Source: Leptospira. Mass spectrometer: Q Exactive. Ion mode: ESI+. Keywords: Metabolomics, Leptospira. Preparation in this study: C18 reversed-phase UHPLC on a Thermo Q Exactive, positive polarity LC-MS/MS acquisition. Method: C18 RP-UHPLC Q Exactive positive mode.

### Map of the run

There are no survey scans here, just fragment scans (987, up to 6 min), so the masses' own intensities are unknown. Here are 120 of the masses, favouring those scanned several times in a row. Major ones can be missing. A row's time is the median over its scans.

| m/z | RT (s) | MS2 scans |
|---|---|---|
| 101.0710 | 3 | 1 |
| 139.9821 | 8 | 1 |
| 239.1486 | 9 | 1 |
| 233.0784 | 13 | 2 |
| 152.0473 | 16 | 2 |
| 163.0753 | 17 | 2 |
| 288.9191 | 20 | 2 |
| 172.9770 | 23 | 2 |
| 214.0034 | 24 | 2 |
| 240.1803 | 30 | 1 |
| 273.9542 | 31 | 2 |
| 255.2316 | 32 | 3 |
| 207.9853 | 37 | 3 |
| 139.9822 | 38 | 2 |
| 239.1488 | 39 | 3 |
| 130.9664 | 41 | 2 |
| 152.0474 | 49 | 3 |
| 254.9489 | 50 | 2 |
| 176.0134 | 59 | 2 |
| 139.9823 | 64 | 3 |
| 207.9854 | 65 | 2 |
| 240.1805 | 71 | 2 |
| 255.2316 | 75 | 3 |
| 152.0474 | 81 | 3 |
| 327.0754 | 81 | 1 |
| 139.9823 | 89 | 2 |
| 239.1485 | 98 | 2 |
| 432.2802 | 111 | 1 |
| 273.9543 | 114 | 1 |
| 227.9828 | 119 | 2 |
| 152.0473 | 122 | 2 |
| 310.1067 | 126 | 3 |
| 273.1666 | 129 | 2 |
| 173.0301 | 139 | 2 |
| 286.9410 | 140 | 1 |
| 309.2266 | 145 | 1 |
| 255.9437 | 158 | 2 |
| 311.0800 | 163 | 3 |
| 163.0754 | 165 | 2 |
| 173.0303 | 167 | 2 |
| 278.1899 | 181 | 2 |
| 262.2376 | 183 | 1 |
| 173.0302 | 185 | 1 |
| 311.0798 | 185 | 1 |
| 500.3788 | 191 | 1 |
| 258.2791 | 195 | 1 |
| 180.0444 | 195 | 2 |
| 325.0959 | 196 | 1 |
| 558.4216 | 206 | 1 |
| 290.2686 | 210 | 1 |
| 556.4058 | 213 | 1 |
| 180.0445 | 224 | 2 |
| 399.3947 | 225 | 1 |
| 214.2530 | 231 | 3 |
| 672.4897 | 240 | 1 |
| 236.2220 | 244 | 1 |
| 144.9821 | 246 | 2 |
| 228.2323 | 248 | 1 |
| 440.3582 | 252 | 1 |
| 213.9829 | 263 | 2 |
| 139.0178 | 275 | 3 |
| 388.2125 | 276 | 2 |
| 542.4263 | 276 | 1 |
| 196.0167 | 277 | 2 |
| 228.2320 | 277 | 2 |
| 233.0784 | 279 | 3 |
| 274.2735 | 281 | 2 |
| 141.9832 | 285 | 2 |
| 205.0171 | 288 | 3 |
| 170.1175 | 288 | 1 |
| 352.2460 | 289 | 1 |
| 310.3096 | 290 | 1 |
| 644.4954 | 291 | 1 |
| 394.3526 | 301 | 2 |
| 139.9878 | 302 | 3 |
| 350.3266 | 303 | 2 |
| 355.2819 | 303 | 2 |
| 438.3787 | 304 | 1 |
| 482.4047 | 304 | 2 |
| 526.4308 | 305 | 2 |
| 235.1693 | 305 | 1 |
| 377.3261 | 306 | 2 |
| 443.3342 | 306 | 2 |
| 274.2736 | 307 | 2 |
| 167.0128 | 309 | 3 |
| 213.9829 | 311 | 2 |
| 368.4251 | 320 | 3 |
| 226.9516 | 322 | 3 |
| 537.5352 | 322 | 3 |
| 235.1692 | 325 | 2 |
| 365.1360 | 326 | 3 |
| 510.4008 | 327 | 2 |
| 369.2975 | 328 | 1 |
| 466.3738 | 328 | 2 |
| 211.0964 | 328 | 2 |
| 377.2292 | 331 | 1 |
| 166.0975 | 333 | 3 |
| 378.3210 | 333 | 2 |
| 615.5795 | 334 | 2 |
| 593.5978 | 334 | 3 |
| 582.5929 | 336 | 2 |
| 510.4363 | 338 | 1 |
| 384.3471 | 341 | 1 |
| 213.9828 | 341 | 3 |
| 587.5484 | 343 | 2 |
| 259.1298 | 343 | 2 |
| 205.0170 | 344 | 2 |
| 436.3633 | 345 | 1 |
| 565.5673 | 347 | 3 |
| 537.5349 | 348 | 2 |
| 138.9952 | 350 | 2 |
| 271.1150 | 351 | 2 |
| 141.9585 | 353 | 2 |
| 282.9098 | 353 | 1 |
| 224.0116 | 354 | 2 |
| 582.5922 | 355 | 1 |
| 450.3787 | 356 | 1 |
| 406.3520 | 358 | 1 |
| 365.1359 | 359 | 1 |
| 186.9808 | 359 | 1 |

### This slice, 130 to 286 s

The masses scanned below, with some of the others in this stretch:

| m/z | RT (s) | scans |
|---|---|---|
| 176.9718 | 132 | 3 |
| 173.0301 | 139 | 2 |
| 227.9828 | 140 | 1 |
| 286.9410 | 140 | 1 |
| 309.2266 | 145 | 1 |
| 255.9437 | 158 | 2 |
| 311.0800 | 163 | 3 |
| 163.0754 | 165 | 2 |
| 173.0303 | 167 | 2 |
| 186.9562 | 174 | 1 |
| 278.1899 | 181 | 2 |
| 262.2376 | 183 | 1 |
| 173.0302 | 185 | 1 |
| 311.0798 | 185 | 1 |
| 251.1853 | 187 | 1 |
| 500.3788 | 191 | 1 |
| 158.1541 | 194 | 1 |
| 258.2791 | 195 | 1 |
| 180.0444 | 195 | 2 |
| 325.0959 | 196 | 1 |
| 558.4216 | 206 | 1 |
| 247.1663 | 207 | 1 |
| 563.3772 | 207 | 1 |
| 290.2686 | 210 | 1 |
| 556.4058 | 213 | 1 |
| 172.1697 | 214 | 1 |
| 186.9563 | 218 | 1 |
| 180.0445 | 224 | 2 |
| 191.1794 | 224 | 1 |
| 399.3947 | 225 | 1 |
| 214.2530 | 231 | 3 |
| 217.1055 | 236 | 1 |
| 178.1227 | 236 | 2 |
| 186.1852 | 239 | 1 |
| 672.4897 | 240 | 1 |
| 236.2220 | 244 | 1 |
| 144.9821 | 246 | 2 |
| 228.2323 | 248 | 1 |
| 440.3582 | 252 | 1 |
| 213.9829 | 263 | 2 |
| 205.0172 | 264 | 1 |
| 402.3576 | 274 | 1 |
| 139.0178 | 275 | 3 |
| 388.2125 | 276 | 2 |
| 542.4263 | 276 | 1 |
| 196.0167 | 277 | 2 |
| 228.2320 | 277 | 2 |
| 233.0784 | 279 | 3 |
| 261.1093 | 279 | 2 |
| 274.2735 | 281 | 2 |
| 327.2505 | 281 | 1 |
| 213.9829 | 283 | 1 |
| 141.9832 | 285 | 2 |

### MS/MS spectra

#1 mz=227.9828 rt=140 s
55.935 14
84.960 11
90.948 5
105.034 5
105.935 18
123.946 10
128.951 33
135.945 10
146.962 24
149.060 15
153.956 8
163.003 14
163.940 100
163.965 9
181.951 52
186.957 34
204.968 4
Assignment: Reads as inorganic or metal-containing ion.

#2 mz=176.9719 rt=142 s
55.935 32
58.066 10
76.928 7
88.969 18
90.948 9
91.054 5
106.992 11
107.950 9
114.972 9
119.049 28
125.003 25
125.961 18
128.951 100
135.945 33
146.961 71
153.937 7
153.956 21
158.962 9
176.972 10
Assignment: Reads as inorganic or metal-containing ion.

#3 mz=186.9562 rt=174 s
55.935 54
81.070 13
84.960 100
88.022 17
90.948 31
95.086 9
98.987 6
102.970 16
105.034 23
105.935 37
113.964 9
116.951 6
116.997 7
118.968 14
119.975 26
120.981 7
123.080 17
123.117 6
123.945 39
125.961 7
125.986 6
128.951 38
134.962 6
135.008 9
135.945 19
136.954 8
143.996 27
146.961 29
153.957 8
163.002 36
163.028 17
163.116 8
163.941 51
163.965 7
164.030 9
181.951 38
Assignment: Reads as inorganic or metal-containing ion.

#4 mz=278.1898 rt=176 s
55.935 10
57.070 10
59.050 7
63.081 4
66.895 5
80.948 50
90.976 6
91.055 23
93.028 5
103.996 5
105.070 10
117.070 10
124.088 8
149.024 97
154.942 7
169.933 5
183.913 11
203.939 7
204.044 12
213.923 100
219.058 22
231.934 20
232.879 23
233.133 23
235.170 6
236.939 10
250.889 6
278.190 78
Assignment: Best ion formula, uncertain: C20H24N+. Some main peaks are unassigned, so the spectrum may be mixed.

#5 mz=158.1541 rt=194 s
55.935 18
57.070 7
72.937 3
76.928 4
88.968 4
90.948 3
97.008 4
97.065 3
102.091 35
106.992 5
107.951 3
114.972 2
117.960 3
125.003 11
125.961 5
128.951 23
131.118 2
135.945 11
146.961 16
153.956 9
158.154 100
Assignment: Likely formula C9H19NO ([M+H]+, ion C9H20NO+).

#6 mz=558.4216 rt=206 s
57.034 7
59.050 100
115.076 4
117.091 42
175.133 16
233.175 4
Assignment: Best structure, with high confidence: PPG (9), CC(O)COC(C)COC(C)COC(C)COC(C)COC(C)COC(C)COC(C)COC(C)CO (C27H56O10, [M+NH4]+). Likely class: Organooxygen compounds.
Possible structures for C27H56O10 [M+NH4]+ (probability): 97% PPG (9), CC(O)COC(C)COC(C)COC(C)COC(C)COC(C)COC(C)COC(C)COC(C)CO; 3% something else
Peak formulas, by exact mass: 57.034: C3H5O+; 59.050: C3H7O+; 115.076: C6H11O2+; 117.091: C6H13O2+; 175.133: C9H19O3+; 233.175: C12H25O4+

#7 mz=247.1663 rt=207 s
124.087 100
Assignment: Best ion formula, uncertain: C12H19N6+. A better scan would help confirm this.
Peak formulas, by exact mass: 124.087: C6H10N3+

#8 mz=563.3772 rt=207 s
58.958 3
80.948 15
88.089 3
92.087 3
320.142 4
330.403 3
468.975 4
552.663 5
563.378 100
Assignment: Appears at about the same time as scan 6, and the two masses fit one molecule, C27H56O10, as [M+NH4]+ there and [M+Na]+ here. So this ion is probably C27H56NaO10+.

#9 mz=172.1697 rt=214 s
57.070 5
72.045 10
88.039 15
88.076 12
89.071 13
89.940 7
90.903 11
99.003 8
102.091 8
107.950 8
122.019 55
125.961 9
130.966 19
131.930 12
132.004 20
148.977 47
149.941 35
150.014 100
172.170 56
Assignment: Likely formula C10H21NO ([M+H]+, ion C10H22NO+). Some main peaks are unassigned, so the spectrum may be mixed.

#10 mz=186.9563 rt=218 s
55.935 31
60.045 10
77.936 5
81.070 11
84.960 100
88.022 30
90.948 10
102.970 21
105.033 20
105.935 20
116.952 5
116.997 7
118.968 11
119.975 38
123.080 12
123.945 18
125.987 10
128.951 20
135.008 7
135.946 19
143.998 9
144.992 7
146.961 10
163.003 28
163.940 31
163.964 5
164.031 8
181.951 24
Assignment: Reads as inorganic or metal-containing ion.

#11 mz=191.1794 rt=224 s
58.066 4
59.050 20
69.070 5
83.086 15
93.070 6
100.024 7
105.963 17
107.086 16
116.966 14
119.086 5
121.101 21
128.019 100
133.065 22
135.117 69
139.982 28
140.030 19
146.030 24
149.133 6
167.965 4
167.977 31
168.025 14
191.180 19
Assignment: Best ion formula, uncertain: C14H23+. Some main peaks are unassigned, so the spectrum may be mixed.

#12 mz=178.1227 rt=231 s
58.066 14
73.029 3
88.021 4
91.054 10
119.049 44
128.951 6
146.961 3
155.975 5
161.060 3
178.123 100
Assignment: Likely trimethyl(phenacyl)azanium, C[N+](C)(C)CC(=O)c1ccccc1 (C11H16NO, [M]+).
Possible structures for C11H16NO [M]+ (probability): 75% trimethyl(phenacyl)azanium, C[N+](C)(C)CC(=O)c1ccccc1; 25% something else
Peak formulas, by exact mass: 58.066: C3H8N+ dimethyliminium; 91.054: C7H7+ loss of C4H9NO; 119.049: C8H7O+ loss of C3H9N; 178.123: precursor

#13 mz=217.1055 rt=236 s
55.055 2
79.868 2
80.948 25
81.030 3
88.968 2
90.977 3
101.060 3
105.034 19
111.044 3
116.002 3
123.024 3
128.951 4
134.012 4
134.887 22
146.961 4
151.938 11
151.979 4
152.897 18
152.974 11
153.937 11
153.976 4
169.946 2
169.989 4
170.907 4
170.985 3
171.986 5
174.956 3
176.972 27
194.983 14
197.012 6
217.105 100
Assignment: Reads as inorganic or metal-containing ion. A better scan would help confirm this.

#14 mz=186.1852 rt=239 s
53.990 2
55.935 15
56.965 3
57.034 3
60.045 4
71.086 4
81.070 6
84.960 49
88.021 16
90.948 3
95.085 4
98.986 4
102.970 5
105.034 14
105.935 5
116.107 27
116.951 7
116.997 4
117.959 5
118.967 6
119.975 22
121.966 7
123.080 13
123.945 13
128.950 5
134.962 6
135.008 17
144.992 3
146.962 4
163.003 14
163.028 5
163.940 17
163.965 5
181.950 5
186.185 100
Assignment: Likely formula C11H23NO ([M+H]+, ion C11H24NO+). Some main peaks are unassigned, so the spectrum may be mixed.

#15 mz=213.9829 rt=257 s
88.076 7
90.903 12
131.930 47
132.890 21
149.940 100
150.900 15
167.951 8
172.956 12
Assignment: Reads as inorganic or metal-containing ion.

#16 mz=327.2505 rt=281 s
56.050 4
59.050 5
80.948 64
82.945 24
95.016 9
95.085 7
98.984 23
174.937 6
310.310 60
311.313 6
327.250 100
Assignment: The ion is C17H36NaO4+. Another ion of the same compound would help confirm this.

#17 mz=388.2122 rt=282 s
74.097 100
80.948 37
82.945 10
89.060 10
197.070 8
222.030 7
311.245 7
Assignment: No confident formula. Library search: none.

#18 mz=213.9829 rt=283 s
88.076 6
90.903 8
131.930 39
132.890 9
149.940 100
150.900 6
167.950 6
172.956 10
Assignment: Reads as inorganic or metal-containing ion.

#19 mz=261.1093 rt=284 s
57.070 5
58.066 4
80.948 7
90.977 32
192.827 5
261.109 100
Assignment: The ion is C13H18NaO4+. Another ion of the same compound would help confirm this.

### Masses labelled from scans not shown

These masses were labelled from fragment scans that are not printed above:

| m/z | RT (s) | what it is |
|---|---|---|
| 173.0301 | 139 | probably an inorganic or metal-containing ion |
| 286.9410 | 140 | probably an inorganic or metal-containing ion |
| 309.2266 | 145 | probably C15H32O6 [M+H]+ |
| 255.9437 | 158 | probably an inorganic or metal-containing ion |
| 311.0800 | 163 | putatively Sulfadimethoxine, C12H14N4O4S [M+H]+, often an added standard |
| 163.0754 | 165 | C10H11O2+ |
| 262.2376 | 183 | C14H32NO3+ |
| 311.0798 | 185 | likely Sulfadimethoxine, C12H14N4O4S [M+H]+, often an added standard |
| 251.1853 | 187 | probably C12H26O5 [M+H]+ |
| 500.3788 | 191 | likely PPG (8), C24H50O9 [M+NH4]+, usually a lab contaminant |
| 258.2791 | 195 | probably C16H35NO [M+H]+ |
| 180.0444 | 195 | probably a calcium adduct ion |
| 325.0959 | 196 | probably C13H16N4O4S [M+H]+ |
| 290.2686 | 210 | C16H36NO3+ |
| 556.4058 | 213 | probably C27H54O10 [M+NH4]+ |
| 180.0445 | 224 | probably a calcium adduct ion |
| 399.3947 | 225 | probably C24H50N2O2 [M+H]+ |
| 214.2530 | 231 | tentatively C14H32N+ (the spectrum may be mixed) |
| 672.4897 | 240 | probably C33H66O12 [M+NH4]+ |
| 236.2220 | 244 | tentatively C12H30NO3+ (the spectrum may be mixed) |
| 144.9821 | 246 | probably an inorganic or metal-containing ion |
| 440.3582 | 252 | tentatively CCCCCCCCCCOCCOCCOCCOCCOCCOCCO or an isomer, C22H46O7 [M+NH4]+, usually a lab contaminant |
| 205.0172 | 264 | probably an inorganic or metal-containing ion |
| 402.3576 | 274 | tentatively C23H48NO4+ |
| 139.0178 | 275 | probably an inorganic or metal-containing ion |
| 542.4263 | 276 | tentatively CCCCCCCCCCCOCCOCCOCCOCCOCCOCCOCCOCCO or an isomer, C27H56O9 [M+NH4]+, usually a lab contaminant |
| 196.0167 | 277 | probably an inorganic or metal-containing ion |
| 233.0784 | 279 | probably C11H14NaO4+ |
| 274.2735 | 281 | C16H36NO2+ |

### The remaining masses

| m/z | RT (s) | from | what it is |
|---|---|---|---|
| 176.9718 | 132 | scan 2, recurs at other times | probably an inorganic or metal-containing ion (perhaps background, or a peak's tail) |
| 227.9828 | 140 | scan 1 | probably an inorganic or metal-containing ion |
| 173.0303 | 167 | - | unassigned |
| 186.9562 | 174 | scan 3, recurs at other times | probably an inorganic or metal-containing ion (perhaps background, or a peak's tail) |
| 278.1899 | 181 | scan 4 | tentatively C20H24N+ (the spectrum may be mixed) |
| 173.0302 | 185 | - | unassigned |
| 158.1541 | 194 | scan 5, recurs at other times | probably C9H19NO [M+H]+ (perhaps background, or a peak's tail) |
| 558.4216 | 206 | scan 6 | PPG (9), C27H56O10 [M+NH4]+, usually a lab contaminant |
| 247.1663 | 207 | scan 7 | tentatively C12H19N6+ |
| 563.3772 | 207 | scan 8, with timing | probably [M+Na]+ of the molecule that gives 558.4216 (PPG (9)), usually a lab contaminant |
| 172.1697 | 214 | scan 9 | probably C10H21NO [M+H]+ (the spectrum may be mixed) |
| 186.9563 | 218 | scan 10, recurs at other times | probably an inorganic or metal-containing ion (perhaps background, or a peak's tail) |
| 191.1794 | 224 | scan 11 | tentatively C14H23+ (the spectrum may be mixed) |
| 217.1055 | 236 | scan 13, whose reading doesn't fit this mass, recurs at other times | unassigned (perhaps background, or a peak's tail) |
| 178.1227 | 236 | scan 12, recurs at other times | likely trimethyl(phenacyl)azanium, C11H16NO [M]+ (perhaps background, or a peak's tail) |
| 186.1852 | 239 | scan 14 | probably C11H23NO [M+H]+ (the spectrum may be mixed) |
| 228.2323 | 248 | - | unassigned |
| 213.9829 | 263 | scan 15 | probably an inorganic or metal-containing ion |
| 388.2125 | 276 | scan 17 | unassigned |
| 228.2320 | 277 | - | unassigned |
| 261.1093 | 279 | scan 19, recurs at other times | probably C13H18NaO4+ (perhaps background, or a peak's tail) |
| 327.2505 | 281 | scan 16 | probably C17H36NaO4+ |
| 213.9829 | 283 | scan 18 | probably an inorganic or metal-containing ion |
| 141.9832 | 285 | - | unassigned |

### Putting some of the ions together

- At 206 s, 2 masses probably come from one molecule, PPG (9) (C27H56O10), usually a lab contaminant: 558.4216 [M+NH4]+ and 563.3772 [M+Na]+.